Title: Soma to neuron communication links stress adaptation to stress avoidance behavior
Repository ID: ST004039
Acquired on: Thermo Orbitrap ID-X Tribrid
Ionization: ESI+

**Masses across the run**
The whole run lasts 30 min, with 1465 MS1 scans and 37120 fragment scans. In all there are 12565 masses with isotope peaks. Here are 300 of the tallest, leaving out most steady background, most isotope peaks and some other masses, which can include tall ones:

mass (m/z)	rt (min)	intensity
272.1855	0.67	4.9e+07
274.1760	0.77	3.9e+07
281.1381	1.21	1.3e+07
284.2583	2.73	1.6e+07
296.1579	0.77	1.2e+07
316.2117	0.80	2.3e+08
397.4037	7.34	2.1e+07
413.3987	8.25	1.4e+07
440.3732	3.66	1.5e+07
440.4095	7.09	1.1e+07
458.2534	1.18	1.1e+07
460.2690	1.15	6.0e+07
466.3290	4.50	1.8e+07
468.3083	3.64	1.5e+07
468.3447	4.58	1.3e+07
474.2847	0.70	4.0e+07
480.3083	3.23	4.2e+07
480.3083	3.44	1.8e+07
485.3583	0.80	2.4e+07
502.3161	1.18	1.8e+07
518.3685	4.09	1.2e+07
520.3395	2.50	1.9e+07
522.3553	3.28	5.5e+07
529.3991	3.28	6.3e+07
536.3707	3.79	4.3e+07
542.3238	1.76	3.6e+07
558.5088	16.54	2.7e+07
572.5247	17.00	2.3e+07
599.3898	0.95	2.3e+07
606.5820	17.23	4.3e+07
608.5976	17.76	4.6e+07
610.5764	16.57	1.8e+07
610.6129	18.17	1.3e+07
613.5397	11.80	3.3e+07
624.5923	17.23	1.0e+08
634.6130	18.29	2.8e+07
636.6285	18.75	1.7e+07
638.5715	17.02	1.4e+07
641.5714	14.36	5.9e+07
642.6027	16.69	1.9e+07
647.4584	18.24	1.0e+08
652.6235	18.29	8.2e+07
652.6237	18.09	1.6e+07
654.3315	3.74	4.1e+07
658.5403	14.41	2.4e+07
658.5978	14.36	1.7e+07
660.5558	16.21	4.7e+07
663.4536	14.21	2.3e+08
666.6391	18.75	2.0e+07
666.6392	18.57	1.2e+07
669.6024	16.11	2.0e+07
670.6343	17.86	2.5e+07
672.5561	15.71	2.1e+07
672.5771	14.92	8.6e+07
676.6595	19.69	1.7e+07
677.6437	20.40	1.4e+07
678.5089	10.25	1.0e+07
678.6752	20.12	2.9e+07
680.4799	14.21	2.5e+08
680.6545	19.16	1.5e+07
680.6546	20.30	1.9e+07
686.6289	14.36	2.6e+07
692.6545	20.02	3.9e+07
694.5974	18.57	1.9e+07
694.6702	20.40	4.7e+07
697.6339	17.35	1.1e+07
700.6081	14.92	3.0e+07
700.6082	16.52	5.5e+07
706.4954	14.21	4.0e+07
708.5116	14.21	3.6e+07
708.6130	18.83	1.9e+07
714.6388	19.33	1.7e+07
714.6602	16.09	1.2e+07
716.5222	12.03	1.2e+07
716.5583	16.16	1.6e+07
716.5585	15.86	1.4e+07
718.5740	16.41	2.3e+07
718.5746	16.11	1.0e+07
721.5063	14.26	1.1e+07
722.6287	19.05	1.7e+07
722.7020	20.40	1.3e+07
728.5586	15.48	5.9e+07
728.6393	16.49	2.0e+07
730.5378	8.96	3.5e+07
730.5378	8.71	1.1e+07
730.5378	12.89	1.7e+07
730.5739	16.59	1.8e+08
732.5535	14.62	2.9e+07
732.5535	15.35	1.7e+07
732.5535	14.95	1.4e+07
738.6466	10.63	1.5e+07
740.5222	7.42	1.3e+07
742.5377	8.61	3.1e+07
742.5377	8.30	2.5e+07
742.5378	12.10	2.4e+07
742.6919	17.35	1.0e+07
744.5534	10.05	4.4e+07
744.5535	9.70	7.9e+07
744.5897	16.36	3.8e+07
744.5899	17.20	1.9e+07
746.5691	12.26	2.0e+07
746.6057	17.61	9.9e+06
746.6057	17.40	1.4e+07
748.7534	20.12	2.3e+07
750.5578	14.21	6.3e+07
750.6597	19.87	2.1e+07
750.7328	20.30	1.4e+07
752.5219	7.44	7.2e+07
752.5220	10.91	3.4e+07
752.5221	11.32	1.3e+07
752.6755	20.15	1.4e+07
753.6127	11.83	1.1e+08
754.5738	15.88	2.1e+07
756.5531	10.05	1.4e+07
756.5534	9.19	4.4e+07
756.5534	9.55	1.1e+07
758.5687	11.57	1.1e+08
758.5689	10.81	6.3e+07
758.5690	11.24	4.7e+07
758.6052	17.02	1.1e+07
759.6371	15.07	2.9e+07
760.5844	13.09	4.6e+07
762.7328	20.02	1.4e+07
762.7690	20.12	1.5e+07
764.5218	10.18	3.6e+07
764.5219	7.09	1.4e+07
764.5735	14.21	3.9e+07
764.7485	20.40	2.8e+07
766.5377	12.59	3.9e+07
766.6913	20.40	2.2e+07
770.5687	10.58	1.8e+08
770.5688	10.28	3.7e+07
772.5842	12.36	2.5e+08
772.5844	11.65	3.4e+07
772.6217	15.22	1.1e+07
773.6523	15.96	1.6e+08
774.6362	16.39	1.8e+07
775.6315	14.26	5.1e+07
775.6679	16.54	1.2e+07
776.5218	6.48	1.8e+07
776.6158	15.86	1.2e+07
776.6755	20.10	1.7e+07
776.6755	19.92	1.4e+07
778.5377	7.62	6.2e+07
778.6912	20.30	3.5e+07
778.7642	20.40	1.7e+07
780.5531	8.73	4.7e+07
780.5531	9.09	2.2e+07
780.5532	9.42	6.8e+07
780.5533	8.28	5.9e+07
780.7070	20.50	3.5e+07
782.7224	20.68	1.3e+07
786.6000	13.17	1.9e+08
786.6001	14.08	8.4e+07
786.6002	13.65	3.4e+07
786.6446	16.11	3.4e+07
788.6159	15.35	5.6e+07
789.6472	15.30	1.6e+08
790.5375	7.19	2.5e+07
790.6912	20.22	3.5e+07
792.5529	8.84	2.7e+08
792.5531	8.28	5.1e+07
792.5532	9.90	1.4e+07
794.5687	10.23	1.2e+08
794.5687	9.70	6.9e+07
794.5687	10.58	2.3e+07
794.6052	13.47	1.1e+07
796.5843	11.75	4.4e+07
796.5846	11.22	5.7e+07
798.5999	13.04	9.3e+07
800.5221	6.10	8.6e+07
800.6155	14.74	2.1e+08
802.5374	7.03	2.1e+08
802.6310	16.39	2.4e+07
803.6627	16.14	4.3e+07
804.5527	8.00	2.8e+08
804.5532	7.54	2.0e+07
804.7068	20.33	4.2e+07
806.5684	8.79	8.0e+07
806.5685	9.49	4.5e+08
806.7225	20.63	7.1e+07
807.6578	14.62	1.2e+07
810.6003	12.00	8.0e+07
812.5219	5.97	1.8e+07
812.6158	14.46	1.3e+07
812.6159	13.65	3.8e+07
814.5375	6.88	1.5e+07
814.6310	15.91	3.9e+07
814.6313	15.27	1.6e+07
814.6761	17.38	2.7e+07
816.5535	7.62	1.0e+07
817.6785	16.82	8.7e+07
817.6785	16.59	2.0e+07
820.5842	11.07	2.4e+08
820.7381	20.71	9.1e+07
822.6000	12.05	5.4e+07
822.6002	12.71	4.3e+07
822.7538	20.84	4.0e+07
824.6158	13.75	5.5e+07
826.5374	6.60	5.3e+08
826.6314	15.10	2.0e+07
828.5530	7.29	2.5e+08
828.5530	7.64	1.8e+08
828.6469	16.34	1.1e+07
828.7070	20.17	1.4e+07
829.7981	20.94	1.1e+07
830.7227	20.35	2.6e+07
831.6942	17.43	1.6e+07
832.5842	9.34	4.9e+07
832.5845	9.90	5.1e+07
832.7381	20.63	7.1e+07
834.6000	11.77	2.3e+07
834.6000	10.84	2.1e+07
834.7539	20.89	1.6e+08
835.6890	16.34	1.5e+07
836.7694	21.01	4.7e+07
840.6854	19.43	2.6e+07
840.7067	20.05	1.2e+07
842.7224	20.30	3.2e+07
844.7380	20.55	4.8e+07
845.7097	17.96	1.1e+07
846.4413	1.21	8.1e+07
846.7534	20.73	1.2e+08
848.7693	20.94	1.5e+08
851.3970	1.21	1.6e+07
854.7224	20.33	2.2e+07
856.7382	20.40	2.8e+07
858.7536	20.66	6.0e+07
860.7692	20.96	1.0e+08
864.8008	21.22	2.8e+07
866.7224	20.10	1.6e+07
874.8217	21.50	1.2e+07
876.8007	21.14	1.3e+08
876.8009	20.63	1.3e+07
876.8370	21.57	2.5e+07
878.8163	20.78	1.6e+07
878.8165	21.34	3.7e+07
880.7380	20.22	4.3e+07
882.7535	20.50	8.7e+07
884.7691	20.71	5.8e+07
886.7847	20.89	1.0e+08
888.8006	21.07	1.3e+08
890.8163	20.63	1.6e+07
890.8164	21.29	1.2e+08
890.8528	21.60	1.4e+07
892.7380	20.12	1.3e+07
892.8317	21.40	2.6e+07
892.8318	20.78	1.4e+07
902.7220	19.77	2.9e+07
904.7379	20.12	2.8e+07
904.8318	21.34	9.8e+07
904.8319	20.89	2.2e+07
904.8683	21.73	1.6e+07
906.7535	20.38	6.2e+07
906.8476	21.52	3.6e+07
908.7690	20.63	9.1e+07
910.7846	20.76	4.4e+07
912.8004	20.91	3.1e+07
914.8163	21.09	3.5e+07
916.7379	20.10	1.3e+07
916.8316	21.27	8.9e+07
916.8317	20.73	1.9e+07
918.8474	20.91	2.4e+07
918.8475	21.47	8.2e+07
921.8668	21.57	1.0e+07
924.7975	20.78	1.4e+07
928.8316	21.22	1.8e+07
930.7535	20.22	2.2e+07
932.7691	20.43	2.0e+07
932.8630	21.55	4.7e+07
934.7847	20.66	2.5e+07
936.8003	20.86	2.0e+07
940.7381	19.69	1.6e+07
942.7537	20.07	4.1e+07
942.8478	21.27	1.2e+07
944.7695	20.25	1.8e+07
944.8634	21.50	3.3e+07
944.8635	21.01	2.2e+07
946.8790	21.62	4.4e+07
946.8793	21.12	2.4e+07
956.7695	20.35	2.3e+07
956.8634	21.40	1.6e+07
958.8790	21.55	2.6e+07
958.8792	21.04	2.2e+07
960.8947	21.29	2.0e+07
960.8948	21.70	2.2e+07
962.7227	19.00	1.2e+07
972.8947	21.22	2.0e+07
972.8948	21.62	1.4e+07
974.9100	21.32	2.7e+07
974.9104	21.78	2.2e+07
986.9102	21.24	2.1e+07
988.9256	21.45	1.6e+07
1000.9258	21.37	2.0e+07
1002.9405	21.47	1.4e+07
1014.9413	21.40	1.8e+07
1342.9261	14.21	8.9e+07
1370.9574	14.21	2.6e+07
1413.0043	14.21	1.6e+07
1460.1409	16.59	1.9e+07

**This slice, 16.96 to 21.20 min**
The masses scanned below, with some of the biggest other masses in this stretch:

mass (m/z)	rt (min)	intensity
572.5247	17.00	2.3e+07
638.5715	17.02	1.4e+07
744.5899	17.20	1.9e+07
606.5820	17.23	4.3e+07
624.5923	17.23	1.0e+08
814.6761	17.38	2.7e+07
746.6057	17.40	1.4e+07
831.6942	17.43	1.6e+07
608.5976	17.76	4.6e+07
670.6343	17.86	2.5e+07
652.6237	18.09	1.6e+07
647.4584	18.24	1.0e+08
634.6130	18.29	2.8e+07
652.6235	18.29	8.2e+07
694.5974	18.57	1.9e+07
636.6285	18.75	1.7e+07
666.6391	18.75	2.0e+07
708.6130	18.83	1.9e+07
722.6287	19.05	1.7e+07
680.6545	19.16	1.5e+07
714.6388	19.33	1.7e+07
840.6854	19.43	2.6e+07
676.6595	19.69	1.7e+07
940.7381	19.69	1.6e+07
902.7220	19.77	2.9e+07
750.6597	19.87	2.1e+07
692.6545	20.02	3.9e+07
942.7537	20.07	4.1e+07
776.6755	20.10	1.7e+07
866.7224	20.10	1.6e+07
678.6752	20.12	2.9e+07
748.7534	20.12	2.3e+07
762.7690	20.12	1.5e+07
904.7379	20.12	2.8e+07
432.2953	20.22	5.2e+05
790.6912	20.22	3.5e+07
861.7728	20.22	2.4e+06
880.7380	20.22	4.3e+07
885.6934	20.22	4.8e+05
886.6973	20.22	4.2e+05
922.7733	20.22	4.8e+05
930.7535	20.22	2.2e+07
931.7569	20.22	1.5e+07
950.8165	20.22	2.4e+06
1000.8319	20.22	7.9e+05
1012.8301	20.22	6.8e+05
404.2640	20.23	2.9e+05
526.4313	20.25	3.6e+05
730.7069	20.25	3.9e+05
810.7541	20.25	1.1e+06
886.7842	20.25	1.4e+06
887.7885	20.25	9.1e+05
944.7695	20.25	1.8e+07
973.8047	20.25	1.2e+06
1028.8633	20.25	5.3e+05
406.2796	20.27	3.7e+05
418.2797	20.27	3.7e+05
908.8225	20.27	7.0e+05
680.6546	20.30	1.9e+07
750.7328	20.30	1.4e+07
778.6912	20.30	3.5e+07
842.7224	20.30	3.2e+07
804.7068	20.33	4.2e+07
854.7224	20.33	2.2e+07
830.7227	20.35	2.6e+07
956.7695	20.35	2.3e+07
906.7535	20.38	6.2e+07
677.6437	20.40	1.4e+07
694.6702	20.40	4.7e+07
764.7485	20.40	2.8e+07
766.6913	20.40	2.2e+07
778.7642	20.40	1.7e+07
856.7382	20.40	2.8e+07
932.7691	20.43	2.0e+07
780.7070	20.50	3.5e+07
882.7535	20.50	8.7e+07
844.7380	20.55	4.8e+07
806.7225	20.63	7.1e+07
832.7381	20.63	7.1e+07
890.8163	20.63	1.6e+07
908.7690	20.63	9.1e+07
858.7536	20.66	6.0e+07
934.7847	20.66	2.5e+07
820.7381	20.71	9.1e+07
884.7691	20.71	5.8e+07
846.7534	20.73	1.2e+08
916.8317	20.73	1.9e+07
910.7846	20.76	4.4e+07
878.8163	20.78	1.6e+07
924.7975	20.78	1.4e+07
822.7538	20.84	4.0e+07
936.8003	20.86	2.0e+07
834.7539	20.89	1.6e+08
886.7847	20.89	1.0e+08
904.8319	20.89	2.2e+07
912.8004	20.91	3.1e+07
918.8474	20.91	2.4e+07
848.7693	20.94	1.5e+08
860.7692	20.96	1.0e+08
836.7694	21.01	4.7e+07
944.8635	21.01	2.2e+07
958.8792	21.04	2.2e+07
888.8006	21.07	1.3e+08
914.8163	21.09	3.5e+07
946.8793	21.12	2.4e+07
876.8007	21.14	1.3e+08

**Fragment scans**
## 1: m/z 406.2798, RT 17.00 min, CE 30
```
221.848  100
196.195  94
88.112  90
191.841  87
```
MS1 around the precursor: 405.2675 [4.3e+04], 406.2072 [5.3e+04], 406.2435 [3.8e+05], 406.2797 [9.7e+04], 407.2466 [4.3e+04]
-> Best ion formula, uncertain: C20H40NO7+. This scan alone may not settle the call. Much of the strong signal is not assigned to this ion. The spectrum may be mixed.

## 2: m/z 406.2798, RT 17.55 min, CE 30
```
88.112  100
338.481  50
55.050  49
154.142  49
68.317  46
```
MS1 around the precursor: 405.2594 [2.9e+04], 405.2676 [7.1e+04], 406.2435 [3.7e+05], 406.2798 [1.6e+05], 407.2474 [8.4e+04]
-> Best ion formula, uncertain: C20H40NO7+. This scan alone may not settle the call. Much of the strong signal is not assigned to this ion. The spectrum may be mixed.

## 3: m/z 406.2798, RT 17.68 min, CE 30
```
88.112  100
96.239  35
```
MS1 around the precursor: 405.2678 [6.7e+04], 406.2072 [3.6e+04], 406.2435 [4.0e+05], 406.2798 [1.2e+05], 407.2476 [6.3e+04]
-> Best ion formula, uncertain: C20H40NO7+. This scan alone may not settle the call. Confidence 0.71. The spectrum may be mixed.
Assigned peaks:
88.112: C5H14N+

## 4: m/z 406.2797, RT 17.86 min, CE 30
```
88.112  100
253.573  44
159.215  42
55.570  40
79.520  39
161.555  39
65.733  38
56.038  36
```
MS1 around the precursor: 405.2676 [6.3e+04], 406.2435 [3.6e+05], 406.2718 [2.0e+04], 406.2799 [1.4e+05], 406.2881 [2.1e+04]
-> Best ion formula, uncertain: C20H40NO7+. This scan alone may not settle the call. Much of the strong signal is not assigned to this ion. The spectrum may be mixed.

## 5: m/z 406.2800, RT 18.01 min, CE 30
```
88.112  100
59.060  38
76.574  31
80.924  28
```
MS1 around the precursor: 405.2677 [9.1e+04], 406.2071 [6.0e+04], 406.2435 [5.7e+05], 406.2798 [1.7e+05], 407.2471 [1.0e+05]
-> Best ion formula, uncertain: C20H40NO7+. This ion alone may not settle the call. Confidence 0.64. The spectrum may be mixed.
Assigned peaks:
88.112: C5H14N+

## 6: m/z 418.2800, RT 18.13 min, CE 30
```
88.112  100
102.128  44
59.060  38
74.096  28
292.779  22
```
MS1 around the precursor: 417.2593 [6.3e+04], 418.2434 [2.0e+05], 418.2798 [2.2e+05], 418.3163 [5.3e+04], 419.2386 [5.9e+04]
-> Best ion formula, uncertain: C21H40NO7+. This scan alone may not settle the call. Confidence 0.83. The spectrum may be mixed.
Assigned peaks:
102.128: C6H16N+
88.112: C5H14N+
74.096: C4H12N+

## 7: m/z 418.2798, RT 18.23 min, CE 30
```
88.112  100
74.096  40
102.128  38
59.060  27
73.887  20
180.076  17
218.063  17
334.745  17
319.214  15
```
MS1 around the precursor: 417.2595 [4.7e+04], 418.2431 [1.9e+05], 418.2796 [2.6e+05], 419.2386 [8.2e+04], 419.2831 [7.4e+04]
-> Best ion formula, uncertain: C21H40NO7+. This scan alone may not settle the call. Confidence 0.83.
Assigned peaks:
319.214: C19H29NO3+•
102.128: C6H16N+
88.112: C5H14N+
74.096: C4H12N+

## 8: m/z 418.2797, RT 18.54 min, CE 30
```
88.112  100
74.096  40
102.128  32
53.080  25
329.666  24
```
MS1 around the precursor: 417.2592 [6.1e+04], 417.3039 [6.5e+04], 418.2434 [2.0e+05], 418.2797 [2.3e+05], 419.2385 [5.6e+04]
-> Best ion formula, uncertain: C21H40NO7+. Confidence 0.89. The spectrum may be mixed.
Assigned peaks:
102.128: C6H16N+
88.112: C5H14N+
74.096: C4H12N+

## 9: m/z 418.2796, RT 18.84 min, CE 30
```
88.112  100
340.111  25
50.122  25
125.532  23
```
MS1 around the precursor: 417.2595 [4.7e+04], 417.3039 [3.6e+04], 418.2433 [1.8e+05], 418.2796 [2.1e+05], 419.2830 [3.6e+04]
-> Best ion formula, uncertain: C21H40NO7+. This scan alone may not settle the call. Confidence 0.84. The spectrum may be mixed.
Assigned peaks:
88.112: C5H14N+

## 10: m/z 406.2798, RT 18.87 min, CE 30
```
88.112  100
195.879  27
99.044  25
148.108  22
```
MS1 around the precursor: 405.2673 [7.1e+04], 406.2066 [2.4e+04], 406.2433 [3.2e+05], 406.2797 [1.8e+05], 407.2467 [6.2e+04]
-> Best ion formula, uncertain: C20H40NO7+. This scan alone may not settle the call. Confidence 0.83. The spectrum may be mixed.
Assigned peaks:
99.044: C5H7O2+
88.112: C5H14N+

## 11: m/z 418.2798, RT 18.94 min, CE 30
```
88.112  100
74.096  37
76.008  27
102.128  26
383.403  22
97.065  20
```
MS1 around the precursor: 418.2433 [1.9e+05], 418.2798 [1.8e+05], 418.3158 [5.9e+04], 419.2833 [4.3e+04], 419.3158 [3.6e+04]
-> Best ion formula, uncertain: C21H40NO7+. This scan alone may not settle the call. Confidence 0.84. The spectrum may be mixed.
Assigned peaks:
102.128: C6H16N+
97.065: C6H9O+
88.112: C5H14N+
74.096: C4H12N+

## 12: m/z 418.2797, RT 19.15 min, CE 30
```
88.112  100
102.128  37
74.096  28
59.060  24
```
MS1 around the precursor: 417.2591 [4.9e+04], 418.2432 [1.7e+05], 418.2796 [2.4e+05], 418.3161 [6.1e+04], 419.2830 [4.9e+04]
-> Best ion formula, uncertain: C21H40NO7+. This scan alone may not settle the call. Confidence 0.83. The spectrum may be mixed.
Assigned peaks:
102.128: C6H16N+
88.112: C5H14N+
74.096: C4H12N+

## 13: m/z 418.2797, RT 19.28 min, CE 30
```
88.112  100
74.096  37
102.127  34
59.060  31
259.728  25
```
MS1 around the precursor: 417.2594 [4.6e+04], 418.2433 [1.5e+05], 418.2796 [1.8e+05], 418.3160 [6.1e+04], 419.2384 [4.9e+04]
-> Best ion formula, uncertain: C21H40NO7+. This scan alone may not settle the call. Confidence 0.83. The spectrum may be mixed.
Assigned peaks:
102.127: C6H16N+
88.112: C5H14N+
74.096: C4H12N+

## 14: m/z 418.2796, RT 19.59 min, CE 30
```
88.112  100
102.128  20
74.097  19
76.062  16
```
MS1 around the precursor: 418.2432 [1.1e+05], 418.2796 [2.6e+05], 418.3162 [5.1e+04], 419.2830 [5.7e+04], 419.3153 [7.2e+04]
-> Best ion formula, uncertain: C21H40NO7+. This scan alone may not settle the call. Confidence 0.83.
Assigned peaks:
102.128: C6H16N+
88.112: C5H14N+
74.097: C4H12N+

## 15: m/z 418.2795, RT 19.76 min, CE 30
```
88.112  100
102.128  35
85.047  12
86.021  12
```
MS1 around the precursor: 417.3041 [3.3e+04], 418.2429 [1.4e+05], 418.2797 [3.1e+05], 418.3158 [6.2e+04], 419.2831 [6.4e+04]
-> Best ion formula, uncertain: C21H40NO7+. This scan alone may not settle the call. Confidence 0.83.
Assigned peaks:
102.128: C6H16N+
88.112: C5H14N+

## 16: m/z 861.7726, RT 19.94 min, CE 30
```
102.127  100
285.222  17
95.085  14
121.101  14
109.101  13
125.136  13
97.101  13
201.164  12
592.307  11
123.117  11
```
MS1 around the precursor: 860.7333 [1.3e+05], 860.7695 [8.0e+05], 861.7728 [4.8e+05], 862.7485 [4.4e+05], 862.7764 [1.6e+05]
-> Best ion formula, uncertain: C54H102NO6+. What was isolated is the M+1 isotope of that ion. Confidence 0.81.

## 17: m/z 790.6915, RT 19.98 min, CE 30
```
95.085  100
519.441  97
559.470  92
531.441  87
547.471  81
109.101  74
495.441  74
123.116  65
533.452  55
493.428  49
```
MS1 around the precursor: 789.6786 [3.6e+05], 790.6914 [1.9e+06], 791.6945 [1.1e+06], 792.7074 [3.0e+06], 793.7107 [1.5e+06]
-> Lipid: TG 46:3 (C49H88O6, [M+NH4]+). Only the total of carbons and double bonds is known.
Assigned peaks:
559.470: C36H63O4+
547.471: C35H63O4+
531.441: C34H59O4+
519.441: C33H59O4+
495.441: C31H59O4+
123.116: C9H15+
109.101: C8H13+
95.085: C7H11+

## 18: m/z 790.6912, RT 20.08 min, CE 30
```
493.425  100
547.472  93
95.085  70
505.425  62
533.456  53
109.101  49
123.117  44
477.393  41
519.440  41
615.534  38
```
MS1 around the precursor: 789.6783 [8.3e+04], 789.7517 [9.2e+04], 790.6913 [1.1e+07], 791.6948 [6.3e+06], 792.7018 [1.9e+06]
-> Lipid: TG 46:3 (C49H88O6, [M+NH4]+).
Assigned peaks:
615.534: C40H71O4+
547.472: C35H63O4+
533.456: C34H61O4+
519.440: C33H59O4+
505.425: C32H57O4+
493.425: C31H57O4+
477.393: C30H53O4+
123.117: C9H15+
109.101: C8H13+
95.085: C7H11+

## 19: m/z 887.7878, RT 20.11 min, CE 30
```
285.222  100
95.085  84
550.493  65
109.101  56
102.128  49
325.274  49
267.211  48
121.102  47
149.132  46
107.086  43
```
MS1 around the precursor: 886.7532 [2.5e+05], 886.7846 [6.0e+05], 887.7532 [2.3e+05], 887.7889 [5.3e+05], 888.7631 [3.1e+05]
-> The ion is C56H104NO6+. What was isolated is the M+1 isotope of that ion. Confidence 0.95.

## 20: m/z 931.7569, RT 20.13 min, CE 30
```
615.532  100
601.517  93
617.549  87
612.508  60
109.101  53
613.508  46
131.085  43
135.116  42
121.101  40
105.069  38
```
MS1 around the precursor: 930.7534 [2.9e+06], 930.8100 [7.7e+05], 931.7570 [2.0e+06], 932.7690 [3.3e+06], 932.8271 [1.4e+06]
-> Best ion formula, uncertain: C60H100NO6+.

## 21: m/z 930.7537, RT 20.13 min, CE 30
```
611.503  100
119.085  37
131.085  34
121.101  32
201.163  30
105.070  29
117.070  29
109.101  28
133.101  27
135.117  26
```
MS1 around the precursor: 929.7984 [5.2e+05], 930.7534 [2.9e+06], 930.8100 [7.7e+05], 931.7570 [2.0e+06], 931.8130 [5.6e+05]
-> Lipid: TG 57:10 (C60H96O6, [M+NH4]+).
Assigned peaks:
611.503: C40H67O4+
201.163: C15H21+
135.117: C10H15+
133.101: C10H13+
131.085: C10H11+
121.101: C9H13+
119.085: C9H11+
117.070: C9H9+
109.101: C8H13+
105.070: C8H9+

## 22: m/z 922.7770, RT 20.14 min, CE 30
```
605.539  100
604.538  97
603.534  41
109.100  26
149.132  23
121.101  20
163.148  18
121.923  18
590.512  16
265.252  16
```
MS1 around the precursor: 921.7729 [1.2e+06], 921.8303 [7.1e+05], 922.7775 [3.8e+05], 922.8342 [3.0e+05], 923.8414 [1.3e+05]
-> Best ion formula, uncertain: C59H102NO6+. What was isolated is the M+2 isotope of that ion.

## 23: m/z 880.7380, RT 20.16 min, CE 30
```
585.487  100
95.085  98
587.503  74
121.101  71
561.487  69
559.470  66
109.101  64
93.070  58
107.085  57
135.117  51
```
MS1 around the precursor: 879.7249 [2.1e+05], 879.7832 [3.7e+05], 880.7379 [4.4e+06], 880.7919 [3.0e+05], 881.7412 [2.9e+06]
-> Lipid: TG 53:7 (C56H94O6, [M+NH4]+).
Assigned peaks:
587.503: C38H67O4+
585.487: C38H65O4+
561.487: C36H65O4+
559.470: C36H63O4+
135.117: C10H15+
121.101: C9H13+
109.101: C8H13+
107.085: C8H11+
95.085: C7H11+
93.070: C7H9+

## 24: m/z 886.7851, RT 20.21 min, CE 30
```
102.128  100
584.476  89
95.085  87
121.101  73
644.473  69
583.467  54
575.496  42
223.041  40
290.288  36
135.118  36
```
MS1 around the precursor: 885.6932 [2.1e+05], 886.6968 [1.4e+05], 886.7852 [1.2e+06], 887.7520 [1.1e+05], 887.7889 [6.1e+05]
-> Best ion formula, uncertain: C56H104NO6+.

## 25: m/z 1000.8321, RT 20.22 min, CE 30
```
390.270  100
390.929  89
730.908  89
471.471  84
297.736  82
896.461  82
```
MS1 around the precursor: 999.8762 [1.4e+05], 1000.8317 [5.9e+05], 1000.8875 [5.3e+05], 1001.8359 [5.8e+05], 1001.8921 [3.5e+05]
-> Best ion formula, uncertain: C65H110NO6+. This scan alone may not settle the call. Much of the strong signal is not assigned to this ion.

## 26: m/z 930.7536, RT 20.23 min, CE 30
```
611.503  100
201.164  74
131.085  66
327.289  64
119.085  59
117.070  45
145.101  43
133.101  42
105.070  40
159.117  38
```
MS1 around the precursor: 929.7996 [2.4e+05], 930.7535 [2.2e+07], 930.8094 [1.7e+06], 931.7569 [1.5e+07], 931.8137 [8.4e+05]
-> triacylglycerol; TG 57:10; C60H96O6; [M+NH4]+. Sum composition; the individual chains are not resolved.
Assigned peaks:
611.503: C40H67O4+
327.289: C20H39O3+
201.164: C15H21+
159.117: C12H15+
145.101: C11H13+
133.101: C10H13+
131.085: C10H11+
119.085: C9H11+
117.070: C9H9+
105.070: C8H9+

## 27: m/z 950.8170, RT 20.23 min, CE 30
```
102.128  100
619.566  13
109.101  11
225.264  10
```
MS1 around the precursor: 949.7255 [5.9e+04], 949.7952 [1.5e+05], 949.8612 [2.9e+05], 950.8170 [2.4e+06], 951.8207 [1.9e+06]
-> The ion is C61H108NO6+. Confidence 0.96.
Assigned peaks:
619.566: C40H75O4+
109.101: C8H13+

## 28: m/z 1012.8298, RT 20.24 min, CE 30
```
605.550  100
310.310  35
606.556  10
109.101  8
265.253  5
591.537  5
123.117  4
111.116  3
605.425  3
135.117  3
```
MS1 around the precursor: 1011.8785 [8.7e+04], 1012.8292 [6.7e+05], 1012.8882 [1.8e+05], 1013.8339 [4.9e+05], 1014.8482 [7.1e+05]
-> Ion C59H115NO9P+, likely [M+H]+ of C59H114NO9P; structure open. Confidence 0.95. Class: Glycerophospholipids.
Assigned peaks:
605.550: C39H73O4+
310.310: C20H40NO+
265.253: C18H33O+
123.117: C9H15+
109.101: C8H13+
Possible structures for C59H114NO9P [M+H]+ (probability):
CCCCCCCCC=CCCCCCCCC(=O)OC(COC(=O)CCCCCCCCCCCCCCCCC)COP(=O)(O)OCCNC(=O)CCCCCCCCCCCCCCCCC (0.45)
CCCCCCCCC=CCCCCCCCCCCCCCCCC(=O)OC(COC(=O)CCCCCCCCC)COP(=O)(O)OCCNC(=O)CCCCCCCCCCCCCCCCC (0.03)
not listed (0.52)

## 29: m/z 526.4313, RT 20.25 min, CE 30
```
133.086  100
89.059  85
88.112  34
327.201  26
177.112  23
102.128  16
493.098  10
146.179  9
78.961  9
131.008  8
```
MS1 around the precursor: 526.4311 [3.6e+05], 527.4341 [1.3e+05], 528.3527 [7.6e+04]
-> The ion is C27H60NO8+. Confidence 0.94. Class: Organooxygen compounds.
Assigned peaks:
327.201: C14H31O8+

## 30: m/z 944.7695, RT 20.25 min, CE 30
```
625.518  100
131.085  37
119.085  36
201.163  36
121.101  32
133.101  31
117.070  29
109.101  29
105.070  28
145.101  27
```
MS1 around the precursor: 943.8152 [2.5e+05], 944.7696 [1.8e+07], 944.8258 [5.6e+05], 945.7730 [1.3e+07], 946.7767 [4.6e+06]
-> [M+NH4]+ of TG 58:10, C61H98O6 (rule-based lipid annotation). Only the total of carbons and double bonds is known.
Assigned peaks:
625.518: C41H69O4+
201.163: C15H21+
145.101: C11H13+
133.101: C10H13+
131.085: C10H11+
121.101: C9H13+
119.085: C9H11+
117.070: C9H9+
109.101: C8H13+
105.070: C8H9+

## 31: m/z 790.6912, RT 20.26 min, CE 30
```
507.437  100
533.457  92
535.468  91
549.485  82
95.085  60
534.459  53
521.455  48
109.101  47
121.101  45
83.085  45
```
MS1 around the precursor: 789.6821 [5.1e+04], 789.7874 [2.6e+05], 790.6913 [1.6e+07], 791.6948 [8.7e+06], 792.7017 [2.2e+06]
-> triacylglycerol; TG 46:3; C49H88O6; [M+NH4]+.
Assigned peaks:
533.457: C34H61O4+
521.455: C33H61O4+
121.101: C9H13+
109.101: C8H13+
95.085: C7H11+
83.085: C6H11+

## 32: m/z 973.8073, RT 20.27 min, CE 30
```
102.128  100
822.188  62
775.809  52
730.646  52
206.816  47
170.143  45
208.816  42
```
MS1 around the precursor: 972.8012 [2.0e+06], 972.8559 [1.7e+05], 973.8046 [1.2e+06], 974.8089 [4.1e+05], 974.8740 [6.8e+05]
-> The ion is C63H106NO6+. What was isolated is the M+1 isotope of that ion.

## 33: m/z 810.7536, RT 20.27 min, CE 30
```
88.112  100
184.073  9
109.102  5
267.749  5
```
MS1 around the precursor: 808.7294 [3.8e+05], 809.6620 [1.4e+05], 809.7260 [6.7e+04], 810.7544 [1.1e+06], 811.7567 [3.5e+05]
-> Best ion formula, uncertain: C50H100NO6+. Confidence 0.74.

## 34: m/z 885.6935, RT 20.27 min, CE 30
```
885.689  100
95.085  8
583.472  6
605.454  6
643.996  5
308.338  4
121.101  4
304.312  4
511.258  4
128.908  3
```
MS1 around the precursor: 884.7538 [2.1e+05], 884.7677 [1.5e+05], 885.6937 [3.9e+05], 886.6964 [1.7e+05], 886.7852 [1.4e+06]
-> Elutes with scan 23, and the two masses fit one molecule, C56H94O6, as [M+NH4]+ there and [M+Na]+ here. That would make the ion C56H94NaO6+.
Assigned peaks:
885.689: precursor
583.472: C38H63O4+
121.101: C9H13+
95.085: C7H11+

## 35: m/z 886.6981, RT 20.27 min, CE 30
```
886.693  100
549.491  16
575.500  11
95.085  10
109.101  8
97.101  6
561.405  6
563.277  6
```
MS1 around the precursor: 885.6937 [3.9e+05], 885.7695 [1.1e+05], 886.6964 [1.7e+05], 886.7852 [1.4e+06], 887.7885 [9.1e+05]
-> The ion is C56H94NaO6+. Confidence 0.92. Class: Glycerolipids. What was isolated is the M+1 isotope of that ion. The spectrum may be mixed.

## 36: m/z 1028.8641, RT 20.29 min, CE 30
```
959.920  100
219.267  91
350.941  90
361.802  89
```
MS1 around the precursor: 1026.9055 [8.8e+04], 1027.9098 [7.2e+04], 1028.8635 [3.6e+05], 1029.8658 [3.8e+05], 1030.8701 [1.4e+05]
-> Best ion formula, uncertain: C67H114NO6+. Much of the strong signal is not assigned to this ion.

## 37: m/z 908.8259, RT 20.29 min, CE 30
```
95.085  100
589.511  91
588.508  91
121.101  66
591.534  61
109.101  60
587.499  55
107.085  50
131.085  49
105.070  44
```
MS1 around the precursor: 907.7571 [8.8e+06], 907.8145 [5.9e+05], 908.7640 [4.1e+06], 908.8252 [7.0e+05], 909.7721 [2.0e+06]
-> Fragments with one fitting formula: 131.085 C10H11+, 121.101 C9H13+, 109.101 C8H13+, 107.085 C8H11+, 105.070 C8H9+, 95.085 C7H11+. No confident formula. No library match. The spectrum may be mixed.

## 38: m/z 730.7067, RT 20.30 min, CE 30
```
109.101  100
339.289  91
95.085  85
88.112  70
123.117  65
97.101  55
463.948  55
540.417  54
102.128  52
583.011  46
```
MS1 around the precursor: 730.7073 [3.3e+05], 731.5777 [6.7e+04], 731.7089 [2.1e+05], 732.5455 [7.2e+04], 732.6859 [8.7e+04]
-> Precursor ion composition C48H92NO3+; no structure assigned.
Assigned peaks:
339.289: C21H39O3+
123.117: C9H15+
109.101: C8H13+
97.101: C7H13+
95.085: C7H11+

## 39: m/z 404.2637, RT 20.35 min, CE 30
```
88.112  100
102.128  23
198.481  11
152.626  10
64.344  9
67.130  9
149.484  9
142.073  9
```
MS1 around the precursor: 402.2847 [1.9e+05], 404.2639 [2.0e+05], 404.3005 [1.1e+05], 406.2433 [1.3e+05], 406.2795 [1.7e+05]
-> Best ion formula, uncertain: C20H38NO7+. This scan alone may not settle the call. Confidence 0.85.
Assigned peaks:
102.128: C6H16N+
88.112: C5H14N+

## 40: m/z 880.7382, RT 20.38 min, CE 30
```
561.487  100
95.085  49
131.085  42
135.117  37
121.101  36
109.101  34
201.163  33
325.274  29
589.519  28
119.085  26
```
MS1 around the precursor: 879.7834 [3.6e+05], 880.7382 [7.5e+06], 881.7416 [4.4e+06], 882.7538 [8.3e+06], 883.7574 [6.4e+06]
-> Level 3: TG 53:7 | C56H94O6 | [M+NH4]+.
Assigned peaks:
589.519: C38H69O4+
561.487: C36H65O4+
201.163: C15H21+
135.117: C10H15+
131.085: C10H11+
121.101: C9H13+
119.085: C9H11+
109.101: C8H13+
95.085: C7H11+

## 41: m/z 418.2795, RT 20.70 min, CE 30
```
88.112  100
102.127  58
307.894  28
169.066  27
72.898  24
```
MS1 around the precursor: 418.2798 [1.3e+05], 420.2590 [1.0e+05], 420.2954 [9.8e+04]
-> Best ion formula, uncertain: C21H40NO7+. This scan alone may not settle the call. Confidence 0.81.
Assigned peaks:
102.127: C6H16N+
88.112: C5H14N+

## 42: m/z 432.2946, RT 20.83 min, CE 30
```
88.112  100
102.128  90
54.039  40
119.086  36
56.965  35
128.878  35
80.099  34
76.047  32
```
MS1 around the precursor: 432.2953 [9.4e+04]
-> Best ion formula, uncertain: C22H42NO7+. This scan alone may not settle the call. Confidence 0.71.
Assigned peaks:
119.086: C9H11+
102.128: C6H16N+
88.112: C5H14N+

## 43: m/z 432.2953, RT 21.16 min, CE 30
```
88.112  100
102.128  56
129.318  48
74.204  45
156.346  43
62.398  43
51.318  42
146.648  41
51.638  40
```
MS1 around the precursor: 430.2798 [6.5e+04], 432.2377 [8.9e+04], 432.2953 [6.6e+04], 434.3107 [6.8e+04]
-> Best ion formula, uncertain: C22H42NO7+. Much of the strong signal is not assigned to this ion. The spectrum may be mixed.

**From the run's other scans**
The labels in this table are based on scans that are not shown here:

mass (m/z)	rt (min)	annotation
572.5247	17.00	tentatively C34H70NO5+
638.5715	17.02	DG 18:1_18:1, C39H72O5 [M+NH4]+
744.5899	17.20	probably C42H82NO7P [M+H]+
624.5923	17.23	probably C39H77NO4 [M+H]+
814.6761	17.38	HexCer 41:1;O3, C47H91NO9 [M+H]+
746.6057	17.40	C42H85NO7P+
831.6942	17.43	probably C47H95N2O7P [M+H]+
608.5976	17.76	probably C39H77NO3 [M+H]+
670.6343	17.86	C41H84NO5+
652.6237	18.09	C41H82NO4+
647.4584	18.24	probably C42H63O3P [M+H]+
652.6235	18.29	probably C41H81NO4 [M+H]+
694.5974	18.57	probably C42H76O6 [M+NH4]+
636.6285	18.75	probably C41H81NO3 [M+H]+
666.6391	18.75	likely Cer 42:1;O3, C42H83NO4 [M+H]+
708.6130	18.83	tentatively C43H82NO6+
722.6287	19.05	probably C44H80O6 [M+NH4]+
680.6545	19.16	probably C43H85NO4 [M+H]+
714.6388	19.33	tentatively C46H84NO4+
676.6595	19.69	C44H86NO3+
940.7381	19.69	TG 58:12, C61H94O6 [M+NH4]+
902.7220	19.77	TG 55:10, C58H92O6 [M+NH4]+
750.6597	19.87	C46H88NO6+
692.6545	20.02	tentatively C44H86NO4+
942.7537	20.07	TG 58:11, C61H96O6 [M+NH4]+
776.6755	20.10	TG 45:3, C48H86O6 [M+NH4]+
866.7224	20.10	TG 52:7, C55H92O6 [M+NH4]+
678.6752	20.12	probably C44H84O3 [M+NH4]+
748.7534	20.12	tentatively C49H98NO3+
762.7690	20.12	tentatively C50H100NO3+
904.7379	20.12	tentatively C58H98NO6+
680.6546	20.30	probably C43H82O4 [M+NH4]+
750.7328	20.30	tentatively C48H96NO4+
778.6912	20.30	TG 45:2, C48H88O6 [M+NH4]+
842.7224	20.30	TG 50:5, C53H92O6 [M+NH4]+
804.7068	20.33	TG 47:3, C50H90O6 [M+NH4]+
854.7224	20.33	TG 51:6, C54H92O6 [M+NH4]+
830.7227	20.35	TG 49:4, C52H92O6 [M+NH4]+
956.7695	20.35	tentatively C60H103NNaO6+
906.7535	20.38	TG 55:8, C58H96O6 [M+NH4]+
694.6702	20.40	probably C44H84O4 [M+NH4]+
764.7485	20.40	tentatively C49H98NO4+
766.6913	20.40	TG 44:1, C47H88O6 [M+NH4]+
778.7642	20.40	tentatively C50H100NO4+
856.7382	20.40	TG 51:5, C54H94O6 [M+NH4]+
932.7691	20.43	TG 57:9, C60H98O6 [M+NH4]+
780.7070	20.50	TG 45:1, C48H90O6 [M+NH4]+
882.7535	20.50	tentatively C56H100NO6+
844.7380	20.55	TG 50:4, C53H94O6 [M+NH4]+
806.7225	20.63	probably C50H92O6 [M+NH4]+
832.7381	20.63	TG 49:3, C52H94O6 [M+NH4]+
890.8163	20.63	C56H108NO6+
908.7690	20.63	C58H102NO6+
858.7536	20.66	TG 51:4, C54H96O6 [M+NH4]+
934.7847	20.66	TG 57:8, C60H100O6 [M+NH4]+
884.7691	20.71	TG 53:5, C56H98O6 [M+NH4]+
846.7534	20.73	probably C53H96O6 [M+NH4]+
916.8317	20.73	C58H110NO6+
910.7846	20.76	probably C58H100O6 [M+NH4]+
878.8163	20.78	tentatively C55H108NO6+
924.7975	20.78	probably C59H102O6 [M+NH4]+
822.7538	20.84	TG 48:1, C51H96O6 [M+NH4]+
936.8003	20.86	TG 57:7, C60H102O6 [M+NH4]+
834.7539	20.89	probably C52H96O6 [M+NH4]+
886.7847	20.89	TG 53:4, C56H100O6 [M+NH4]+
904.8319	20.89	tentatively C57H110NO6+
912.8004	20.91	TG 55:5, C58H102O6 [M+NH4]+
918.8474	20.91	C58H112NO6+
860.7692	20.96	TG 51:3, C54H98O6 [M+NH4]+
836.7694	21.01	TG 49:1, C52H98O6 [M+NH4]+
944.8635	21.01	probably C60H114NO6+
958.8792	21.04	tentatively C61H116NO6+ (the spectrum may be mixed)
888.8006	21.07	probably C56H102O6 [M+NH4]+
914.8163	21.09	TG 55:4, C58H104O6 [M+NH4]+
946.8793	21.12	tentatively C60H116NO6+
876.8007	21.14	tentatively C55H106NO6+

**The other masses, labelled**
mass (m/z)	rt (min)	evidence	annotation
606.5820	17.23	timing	probably [M+H-H2O]+ of the molecule that gives 624.5923 (C39H77NO4)
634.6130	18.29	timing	probably [M+H-H2O]+ of the molecule that gives 652.6235 (C41H81NO4)
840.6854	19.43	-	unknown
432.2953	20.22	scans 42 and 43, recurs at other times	tentatively C22H42NO7+ (perhaps background, or a peak's tail)
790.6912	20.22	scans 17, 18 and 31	TG 46:3, C49H88O6 [M+NH4]+
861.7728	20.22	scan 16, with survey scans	probably an isotope peak of 860.7695
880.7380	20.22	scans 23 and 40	TG 53:7, C56H94O6 [M+NH4]+
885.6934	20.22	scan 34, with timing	probably [M+Na]+ of the molecule that gives 880.7380 (TG 53:7)
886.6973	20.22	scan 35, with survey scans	probably an isotope peak of 885.6934
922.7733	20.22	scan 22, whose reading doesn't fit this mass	unknown
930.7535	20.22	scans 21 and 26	TG 57:10, C60H96O6 [M+NH4]+
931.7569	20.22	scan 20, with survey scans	probably an isotope peak of 930.7535
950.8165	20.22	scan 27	C61H108NO6+
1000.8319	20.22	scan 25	tentatively C65H110NO6+ (the spectrum may be mixed)
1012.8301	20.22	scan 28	probably C59H114NO9P [M+H]+
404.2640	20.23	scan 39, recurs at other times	tentatively C20H38NO7+ (perhaps background, or a peak's tail)
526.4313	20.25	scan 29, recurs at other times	C27H60NO8+ (perhaps background, or a peak's tail)
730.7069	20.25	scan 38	C48H92NO3+
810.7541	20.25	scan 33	tentatively C50H100NO6+
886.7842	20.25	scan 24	tentatively C56H104NO6+
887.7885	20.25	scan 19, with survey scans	probably an isotope peak of 886.7842
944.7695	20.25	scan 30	TG 58:10, C61H98O6 [M+NH4]+
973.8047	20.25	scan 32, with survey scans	probably an isotope peak of 972.8005
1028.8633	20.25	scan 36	tentatively C67H114NO6+ (the spectrum may be mixed)
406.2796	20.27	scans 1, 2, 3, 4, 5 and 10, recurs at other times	tentatively C20H40NO7+ (the spectrum may be mixed) (perhaps background, or a peak's tail)
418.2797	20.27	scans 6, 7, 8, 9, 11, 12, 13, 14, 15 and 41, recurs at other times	tentatively C21H40NO7+ (the spectrum may be mixed) (perhaps background, or a peak's tail)
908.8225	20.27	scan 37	unknown
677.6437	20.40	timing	probably [M+H]+ of the molecule that gives 694.6702 (C44H84O4)
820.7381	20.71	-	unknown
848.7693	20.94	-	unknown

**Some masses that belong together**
- At 17.23 min, 2 masses probably come from one molecule, C39H77NO4: 624.5923 [M+H]+ and 606.5820 [M+H-H2O]+.
- At 18.29 min, 2 masses probably come from one molecule, C41H81NO4: 652.6235 [M+H]+ and 634.6130 [M+H-H2O]+.
- At 20.22 min, 2 masses probably come from one molecule, TG 53:7 (C56H94O6): 880.7380 [M+NH4]+ and 885.6934 [M+Na]+.
- At 20.40 min, 2 masses probably come from one molecule, C44H84O4: 694.6702 [M+NH4]+ and 677.6437 [M+H]+.